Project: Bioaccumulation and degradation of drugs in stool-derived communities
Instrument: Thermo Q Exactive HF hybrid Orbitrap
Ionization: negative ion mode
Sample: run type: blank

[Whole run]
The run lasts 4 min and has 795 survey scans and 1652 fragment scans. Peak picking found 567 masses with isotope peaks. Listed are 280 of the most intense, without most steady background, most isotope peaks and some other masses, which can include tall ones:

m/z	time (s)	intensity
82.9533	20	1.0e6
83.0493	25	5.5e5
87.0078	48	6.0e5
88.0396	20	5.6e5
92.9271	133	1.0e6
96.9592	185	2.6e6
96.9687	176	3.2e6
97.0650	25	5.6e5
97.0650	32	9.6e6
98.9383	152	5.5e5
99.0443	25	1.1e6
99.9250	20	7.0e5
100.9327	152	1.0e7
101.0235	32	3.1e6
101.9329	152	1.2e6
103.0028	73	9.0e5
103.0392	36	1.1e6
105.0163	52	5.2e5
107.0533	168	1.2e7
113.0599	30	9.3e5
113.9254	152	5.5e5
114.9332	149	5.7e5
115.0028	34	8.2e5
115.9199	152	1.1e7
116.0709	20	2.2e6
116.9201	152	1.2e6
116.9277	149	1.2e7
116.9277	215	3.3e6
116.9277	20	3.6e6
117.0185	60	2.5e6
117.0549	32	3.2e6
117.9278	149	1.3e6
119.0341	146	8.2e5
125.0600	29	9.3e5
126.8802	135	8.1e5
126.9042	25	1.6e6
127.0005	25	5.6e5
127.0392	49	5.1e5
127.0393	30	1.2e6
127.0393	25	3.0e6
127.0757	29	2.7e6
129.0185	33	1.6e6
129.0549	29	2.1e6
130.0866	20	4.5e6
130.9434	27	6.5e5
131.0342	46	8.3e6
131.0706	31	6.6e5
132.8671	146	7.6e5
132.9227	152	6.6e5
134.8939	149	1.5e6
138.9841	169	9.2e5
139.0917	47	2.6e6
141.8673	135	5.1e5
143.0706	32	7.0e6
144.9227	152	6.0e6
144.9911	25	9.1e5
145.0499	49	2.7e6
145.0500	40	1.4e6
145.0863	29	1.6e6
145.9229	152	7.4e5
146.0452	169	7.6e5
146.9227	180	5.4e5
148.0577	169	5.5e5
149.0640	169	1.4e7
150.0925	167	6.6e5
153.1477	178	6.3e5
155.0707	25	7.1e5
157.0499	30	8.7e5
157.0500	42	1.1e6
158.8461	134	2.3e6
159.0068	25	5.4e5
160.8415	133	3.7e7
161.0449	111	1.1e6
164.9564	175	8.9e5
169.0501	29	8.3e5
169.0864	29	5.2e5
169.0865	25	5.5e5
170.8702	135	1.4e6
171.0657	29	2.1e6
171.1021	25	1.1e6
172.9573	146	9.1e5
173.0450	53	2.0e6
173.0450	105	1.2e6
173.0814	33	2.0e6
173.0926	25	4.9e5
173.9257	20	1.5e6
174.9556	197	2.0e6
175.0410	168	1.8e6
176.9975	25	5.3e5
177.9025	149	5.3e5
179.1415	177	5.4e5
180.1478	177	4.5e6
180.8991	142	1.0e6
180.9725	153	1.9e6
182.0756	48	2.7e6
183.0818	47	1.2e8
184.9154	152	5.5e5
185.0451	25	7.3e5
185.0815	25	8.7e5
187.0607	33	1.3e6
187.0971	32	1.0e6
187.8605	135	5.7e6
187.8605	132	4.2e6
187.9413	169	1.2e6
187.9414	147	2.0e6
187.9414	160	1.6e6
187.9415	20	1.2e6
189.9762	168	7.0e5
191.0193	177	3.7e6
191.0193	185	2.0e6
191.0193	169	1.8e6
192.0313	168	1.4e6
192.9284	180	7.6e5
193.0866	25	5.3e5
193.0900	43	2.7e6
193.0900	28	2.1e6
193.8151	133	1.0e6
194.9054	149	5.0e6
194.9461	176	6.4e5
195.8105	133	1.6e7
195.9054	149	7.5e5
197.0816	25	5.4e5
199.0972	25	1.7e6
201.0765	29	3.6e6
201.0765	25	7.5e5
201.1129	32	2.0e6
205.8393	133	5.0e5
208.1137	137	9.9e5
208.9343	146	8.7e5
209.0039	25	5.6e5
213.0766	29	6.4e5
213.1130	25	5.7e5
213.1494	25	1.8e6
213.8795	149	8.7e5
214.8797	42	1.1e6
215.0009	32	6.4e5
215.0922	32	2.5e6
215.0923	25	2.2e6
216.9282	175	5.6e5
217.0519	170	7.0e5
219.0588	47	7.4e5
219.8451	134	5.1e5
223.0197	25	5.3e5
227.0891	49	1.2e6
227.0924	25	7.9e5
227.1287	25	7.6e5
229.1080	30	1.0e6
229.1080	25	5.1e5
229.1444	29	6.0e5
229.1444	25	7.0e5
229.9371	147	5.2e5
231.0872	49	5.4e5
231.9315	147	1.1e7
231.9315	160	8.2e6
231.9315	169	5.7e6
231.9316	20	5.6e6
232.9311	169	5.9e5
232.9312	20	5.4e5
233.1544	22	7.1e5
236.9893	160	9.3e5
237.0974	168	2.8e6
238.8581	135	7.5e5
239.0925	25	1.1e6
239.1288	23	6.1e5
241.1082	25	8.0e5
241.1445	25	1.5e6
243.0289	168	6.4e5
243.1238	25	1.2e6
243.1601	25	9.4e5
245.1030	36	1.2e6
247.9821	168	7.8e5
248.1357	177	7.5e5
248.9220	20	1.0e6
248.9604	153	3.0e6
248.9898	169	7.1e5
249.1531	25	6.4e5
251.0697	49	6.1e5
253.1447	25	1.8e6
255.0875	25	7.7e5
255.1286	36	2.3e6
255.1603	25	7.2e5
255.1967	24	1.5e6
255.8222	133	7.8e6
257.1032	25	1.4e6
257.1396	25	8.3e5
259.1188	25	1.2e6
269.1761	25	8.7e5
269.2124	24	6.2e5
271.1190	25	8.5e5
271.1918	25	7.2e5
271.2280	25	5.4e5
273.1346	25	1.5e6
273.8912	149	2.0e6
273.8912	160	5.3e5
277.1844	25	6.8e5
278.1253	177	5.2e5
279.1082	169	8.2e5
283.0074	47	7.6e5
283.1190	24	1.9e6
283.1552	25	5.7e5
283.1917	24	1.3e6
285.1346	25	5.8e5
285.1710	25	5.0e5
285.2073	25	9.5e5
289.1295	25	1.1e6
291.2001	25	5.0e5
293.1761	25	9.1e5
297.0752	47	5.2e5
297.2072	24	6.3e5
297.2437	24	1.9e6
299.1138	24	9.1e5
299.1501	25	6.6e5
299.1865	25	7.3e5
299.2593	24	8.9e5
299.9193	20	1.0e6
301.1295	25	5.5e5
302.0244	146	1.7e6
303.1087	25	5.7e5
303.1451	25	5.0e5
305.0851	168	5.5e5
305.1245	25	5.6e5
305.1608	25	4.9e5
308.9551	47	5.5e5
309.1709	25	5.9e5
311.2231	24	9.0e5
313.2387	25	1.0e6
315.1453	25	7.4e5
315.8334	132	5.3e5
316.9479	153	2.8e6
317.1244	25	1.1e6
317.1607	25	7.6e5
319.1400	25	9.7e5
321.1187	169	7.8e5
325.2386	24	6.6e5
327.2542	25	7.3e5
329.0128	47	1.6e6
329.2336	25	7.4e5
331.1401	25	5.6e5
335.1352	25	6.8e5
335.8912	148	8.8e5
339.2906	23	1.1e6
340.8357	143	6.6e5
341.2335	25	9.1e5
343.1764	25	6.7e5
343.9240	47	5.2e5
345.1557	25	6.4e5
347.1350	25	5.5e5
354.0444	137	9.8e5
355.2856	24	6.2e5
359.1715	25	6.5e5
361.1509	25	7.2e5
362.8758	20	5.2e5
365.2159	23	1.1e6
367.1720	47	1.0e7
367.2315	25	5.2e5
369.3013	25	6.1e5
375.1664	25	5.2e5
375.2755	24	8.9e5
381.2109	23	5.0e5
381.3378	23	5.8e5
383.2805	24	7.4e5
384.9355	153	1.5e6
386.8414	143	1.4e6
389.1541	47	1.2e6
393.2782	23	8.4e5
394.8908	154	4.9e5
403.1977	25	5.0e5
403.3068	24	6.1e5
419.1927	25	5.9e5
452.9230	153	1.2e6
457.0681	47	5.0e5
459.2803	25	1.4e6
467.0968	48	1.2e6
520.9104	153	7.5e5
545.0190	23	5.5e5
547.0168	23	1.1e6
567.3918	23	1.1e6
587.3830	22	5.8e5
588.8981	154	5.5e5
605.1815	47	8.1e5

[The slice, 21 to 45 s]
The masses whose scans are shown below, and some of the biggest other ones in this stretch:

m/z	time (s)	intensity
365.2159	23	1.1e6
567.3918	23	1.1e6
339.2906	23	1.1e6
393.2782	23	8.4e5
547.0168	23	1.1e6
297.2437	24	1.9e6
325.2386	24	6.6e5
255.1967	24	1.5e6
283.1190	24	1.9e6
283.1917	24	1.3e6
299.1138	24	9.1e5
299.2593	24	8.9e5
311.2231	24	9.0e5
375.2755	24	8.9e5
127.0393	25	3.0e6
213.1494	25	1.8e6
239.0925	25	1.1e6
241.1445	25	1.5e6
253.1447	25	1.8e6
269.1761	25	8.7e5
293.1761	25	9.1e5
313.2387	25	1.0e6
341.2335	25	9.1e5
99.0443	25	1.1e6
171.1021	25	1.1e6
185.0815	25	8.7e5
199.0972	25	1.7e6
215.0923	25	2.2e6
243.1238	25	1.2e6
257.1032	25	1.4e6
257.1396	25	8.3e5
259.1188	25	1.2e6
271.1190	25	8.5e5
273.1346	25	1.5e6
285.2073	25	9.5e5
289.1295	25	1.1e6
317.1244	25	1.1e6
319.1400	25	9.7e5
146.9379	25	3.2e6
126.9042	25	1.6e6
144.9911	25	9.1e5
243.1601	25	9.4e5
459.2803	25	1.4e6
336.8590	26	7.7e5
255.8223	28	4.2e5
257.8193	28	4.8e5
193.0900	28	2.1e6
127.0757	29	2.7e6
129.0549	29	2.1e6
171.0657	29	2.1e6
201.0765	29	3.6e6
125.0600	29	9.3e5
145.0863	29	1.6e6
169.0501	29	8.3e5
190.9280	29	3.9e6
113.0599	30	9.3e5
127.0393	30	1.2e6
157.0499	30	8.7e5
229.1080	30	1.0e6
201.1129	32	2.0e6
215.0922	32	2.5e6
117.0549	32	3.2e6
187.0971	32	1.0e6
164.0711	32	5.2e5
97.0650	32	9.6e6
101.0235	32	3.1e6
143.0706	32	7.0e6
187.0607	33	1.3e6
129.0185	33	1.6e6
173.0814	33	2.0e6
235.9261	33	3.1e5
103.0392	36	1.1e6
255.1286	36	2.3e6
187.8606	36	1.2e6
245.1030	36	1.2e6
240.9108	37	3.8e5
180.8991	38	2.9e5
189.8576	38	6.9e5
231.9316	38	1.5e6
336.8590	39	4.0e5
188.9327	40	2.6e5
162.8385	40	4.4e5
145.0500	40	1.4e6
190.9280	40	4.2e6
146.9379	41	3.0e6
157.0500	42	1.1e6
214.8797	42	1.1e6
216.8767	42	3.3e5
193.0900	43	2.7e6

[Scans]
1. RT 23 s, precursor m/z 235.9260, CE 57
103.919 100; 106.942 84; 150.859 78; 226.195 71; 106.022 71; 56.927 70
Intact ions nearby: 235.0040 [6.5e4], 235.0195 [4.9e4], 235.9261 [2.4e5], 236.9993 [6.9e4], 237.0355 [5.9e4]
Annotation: Reads as inorganic or metal-containing ion. (p = 0.65)

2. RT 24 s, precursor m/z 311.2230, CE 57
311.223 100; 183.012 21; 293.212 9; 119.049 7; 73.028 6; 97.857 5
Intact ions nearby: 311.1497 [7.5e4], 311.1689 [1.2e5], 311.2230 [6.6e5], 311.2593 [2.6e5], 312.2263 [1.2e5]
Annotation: C18H31O4-; most likely C18H32O4 as [M-H]-. No structure assigned.

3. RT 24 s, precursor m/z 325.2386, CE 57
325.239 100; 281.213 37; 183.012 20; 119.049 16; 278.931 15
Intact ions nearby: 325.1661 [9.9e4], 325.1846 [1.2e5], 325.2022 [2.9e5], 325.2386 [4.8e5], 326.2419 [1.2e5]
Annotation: The ion is C19H33O4-. The spectrum may be mixed.

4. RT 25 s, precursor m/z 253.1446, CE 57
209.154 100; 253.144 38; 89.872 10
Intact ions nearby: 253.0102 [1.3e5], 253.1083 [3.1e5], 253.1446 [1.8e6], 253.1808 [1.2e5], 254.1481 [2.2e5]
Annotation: C14H21O4-; most likely C14H22O4 as [M-H]-. No structure assigned. This scan alone may not settle the call. (p = 0.74).
Chance of each structure for C14H22O4 [M-H]-: C=C1C(=O)OC(CCCCCCCC)C1C(=O)O (0.29); other (0.71)

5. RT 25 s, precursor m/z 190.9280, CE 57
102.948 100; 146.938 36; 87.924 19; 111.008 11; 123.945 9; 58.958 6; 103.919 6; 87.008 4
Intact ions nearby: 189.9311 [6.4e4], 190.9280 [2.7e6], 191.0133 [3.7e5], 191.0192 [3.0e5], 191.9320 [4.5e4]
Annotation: Reads as inorganic or metal-containing ion. (p = 0.80)

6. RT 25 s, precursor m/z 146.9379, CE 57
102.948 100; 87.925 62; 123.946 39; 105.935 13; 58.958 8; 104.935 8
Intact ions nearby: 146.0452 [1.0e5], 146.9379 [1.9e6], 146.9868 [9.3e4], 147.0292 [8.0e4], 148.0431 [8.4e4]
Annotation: Reads as inorganic or metal-containing ion. (p = 0.80)

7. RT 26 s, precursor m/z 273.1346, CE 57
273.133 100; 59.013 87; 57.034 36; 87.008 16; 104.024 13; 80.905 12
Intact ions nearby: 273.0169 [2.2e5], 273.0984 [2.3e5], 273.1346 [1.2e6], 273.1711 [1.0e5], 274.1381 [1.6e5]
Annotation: Ion formula probably C13H21O6-. (p = 0.83)

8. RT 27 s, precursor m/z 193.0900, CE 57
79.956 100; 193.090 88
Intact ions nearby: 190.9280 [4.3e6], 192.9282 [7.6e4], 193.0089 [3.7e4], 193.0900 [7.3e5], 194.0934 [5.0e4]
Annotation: The ion is C8H17O3S-. This scan alone may not settle the call.

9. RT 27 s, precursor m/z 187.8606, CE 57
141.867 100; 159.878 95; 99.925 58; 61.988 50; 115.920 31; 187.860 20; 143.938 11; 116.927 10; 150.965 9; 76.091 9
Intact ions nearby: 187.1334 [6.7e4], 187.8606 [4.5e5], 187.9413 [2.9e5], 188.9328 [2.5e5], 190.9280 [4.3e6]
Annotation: Reads as inorganic or metal-containing ion. (p = 0.80)

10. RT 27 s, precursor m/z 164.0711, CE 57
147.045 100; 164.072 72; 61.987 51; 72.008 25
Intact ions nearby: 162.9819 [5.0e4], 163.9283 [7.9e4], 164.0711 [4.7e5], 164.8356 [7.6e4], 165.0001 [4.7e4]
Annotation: Ion formula probably C9H10NO2-. This scan alone may not settle the call. (p = 0.84)

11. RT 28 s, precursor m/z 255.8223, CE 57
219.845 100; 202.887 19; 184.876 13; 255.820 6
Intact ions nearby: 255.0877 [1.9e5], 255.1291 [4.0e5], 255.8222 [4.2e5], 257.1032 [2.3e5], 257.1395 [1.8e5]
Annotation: Reads as inorganic or metal-containing ion. (p = 0.80)

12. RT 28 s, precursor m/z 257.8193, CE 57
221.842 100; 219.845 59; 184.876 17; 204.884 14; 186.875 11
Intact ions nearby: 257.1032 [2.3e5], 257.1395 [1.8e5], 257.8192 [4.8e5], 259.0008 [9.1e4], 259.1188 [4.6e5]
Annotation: Reads as inorganic or metal-containing ion. (p = 0.80)

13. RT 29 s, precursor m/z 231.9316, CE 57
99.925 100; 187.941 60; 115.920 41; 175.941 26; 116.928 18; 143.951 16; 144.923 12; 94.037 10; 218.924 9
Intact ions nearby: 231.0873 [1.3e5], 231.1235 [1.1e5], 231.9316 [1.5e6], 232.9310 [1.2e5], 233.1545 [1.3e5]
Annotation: Reads as inorganic or metal-containing ion. (p = 0.80)

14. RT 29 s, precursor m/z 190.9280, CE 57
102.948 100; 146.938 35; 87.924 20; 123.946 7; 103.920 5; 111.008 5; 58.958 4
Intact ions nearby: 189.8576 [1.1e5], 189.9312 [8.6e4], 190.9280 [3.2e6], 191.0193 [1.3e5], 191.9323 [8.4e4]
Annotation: Reads as inorganic or metal-containing ion. (p = 0.80)

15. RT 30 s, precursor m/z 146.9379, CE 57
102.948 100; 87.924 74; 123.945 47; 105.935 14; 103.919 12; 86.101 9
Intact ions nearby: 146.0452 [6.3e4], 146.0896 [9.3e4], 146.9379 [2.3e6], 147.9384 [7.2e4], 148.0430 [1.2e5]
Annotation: Reads as inorganic or metal-containing ion. (p = 0.80)

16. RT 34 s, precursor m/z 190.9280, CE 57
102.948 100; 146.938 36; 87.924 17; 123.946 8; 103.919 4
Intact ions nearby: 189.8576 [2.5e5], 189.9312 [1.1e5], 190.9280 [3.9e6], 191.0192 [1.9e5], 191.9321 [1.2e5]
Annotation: Reads as inorganic or metal-containing ion. (p = 0.80)

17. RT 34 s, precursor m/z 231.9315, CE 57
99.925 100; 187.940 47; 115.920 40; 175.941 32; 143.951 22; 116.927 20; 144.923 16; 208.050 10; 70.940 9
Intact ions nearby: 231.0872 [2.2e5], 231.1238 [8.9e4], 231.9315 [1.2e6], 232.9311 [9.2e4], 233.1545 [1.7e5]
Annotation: Reads as inorganic or metal-containing ion. (p = 0.80)

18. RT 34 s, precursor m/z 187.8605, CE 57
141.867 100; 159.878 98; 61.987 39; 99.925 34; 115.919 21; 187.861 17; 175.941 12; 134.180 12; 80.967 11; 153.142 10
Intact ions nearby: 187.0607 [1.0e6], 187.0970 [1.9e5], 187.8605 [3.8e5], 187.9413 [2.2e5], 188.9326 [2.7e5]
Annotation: Reads as inorganic or metal-containing ion. (p = 0.80)

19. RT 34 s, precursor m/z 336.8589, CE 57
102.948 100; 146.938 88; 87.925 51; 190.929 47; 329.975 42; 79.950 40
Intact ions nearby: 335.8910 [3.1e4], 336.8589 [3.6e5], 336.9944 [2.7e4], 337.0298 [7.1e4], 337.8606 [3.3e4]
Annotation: Reads as inorganic or metal-containing ion. (p = 0.80)

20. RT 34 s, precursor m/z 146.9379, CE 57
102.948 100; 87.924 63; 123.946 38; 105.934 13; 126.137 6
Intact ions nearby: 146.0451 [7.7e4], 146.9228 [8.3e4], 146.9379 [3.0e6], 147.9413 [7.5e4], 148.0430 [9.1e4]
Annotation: Reads as iron adduct ion (FeC2H3O4-). (p = 0.96)

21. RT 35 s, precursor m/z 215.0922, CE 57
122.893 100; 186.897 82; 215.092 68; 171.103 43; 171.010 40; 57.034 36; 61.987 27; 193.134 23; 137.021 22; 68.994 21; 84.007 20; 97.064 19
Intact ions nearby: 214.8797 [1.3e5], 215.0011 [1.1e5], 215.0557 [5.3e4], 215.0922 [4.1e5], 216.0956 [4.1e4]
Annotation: The ion is C10H15O5-. This scan alone may not settle the call. Much of the strong signal is not assigned to this ion.

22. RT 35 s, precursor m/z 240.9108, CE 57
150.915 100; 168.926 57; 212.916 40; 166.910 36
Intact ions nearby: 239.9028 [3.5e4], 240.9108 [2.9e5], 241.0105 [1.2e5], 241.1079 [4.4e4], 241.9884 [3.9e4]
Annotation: Reads as inorganic or metal-containing ion. (p = 0.80)

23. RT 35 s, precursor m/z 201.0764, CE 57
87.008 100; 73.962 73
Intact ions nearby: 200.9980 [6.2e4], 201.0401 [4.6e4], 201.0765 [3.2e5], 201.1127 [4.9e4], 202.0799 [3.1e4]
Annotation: Ion formula probably C9H13O5-. This scan alone may not settle the call.

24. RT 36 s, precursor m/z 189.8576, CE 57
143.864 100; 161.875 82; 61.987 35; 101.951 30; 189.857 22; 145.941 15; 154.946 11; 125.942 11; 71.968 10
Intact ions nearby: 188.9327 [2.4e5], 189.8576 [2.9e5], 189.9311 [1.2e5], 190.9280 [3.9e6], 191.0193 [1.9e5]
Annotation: Reads as inorganic or metal-containing ion. (p = 0.80)

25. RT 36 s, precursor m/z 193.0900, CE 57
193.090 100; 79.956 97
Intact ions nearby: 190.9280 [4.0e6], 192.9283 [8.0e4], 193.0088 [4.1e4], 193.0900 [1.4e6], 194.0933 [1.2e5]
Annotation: The ion is C8H17O3S-. This scan alone may not settle the call.

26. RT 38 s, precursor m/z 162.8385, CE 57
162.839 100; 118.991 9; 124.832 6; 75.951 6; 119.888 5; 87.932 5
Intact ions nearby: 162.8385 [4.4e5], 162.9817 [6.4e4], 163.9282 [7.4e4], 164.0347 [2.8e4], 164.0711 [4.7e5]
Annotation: Reads as inorganic or metal-containing ion. (p = 0.65)

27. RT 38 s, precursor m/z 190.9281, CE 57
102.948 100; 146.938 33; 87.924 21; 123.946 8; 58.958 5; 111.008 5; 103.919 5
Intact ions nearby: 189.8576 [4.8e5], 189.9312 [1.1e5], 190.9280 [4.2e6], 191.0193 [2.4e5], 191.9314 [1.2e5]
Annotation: Reads as inorganic or metal-containing ion. (p = 0.80)

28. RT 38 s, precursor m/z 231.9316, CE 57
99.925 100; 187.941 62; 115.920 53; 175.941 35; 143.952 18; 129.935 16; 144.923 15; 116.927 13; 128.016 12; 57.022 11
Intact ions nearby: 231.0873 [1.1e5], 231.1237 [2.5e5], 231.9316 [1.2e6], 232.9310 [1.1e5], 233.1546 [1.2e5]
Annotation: Reads as inorganic or metal-containing ion. (p = 0.80)

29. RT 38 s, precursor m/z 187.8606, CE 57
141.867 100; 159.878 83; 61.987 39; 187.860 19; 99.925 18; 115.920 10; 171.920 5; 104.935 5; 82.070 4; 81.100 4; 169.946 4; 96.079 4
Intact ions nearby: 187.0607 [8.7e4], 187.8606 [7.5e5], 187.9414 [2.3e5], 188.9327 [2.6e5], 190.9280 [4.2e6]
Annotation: Reads as inorganic or metal-containing ion. (p = 0.80)

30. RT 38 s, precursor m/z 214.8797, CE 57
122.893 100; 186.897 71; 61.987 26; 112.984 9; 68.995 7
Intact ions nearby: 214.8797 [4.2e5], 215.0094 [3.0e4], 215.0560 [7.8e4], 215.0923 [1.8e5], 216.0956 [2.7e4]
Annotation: Reads as inorganic or metal-containing ion. (p = 0.80)

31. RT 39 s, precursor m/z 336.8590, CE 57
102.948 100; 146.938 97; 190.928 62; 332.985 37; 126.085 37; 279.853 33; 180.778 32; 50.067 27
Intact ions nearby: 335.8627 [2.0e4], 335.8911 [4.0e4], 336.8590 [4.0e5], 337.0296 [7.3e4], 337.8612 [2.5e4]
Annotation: Reads as inorganic or metal-containing ion. (p = 0.80)

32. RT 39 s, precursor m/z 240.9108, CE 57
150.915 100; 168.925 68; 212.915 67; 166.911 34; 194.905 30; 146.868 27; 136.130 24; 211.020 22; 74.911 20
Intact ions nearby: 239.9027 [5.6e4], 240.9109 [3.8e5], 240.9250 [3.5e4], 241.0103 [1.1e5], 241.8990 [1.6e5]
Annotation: Reads as inorganic or metal-containing ion. (p = 0.80)

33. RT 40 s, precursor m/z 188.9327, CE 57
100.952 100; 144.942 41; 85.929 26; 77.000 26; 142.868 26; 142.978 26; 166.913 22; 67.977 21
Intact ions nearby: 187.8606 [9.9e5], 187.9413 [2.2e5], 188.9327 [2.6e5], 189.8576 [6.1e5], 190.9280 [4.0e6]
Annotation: Reads as inorganic or metal-containing ion. (p = 0.65)

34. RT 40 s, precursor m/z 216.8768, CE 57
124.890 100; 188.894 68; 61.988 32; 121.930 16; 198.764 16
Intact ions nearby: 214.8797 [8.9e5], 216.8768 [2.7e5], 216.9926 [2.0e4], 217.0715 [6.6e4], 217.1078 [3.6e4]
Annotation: Reads as inorganic or metal-containing ion. (p = 0.80)

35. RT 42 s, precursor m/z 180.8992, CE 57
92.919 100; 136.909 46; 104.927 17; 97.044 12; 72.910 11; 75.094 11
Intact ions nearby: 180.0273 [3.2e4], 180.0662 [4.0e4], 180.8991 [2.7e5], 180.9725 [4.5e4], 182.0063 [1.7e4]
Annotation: Reads as inorganic or metal-containing ion. (p = 0.80)

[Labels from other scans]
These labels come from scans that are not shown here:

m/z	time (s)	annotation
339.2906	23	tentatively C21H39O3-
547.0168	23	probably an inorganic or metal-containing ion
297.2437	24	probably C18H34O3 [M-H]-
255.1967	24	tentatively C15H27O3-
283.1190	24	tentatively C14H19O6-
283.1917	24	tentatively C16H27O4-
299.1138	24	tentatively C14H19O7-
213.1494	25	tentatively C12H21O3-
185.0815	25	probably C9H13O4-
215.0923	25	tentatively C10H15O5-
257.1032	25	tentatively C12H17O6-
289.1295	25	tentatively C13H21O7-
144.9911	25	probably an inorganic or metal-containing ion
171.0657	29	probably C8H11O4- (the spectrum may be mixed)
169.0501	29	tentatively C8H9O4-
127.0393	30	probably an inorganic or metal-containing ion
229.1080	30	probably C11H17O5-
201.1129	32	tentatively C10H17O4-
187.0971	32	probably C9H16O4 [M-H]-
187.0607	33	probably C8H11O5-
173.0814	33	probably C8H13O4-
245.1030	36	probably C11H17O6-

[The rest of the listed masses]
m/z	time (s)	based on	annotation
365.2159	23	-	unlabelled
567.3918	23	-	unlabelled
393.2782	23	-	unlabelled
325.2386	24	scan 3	probably C19H33O4- (the spectrum may be mixed)
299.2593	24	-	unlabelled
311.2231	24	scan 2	probably C18H32O4 [M-H]-
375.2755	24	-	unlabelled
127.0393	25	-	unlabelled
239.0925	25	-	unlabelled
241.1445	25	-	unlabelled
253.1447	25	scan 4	probably C14H22O4 [M-H]-
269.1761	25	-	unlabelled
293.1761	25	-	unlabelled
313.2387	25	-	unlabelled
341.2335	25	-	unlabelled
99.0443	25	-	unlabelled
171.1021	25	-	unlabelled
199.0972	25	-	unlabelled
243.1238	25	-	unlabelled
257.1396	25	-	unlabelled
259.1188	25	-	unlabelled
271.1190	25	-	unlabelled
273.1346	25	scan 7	tentatively C13H21O6-
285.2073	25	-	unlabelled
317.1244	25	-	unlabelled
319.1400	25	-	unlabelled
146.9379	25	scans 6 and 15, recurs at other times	probably an inorganic or metal-containing ion (perhaps background, or a peak's tail)
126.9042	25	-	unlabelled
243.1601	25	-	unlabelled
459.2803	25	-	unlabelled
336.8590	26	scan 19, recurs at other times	probably an inorganic or metal-containing ion (perhaps background, or a peak's tail)
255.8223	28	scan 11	probably an inorganic or metal-containing ion
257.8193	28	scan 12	probably an inorganic or metal-containing ion
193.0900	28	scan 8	probably C8H17O3S-
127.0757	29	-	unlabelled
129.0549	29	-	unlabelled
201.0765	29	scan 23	tentatively C9H13O5-
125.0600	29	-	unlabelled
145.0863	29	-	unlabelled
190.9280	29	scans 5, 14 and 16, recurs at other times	probably an inorganic or metal-containing ion (perhaps background, or a peak's tail)
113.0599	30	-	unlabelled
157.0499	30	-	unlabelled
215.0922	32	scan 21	probably C10H15O5- (the spectrum may be mixed)
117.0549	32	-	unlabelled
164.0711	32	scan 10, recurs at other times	tentatively C9H10NO2- (perhaps background, or a peak's tail)
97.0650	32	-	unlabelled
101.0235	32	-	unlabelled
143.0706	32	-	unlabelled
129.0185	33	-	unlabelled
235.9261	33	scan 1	probably an inorganic or metal-containing ion
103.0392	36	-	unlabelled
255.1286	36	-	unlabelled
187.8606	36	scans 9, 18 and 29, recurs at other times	probably an inorganic or metal-containing ion (perhaps background, or a peak's tail)
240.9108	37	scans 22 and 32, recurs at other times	probably an inorganic or metal-containing ion (perhaps background, or a peak's tail)
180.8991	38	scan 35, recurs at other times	probably an inorganic or metal-containing ion (perhaps background, or a peak's tail)
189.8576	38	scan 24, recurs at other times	probably an inorganic or metal-containing ion (perhaps background, or a peak's tail)
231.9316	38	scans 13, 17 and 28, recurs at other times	probably an inorganic or metal-containing ion (perhaps background, or a peak's tail)
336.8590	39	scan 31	probably an inorganic or metal-containing ion
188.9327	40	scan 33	probably an inorganic or metal-containing ion
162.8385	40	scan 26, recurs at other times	probably an inorganic or metal-containing ion (perhaps background, or a peak's tail)
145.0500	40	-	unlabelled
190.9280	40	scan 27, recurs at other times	probably an inorganic or metal-containing ion (perhaps background, or a peak's tail)
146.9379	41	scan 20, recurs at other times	probably an iron adduct ion (perhaps background, or a peak's tail)
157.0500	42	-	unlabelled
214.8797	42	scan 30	probably an inorganic or metal-containing ion
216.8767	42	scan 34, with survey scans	probably an isotope peak of 214.8797
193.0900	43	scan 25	probably C8H17O3S-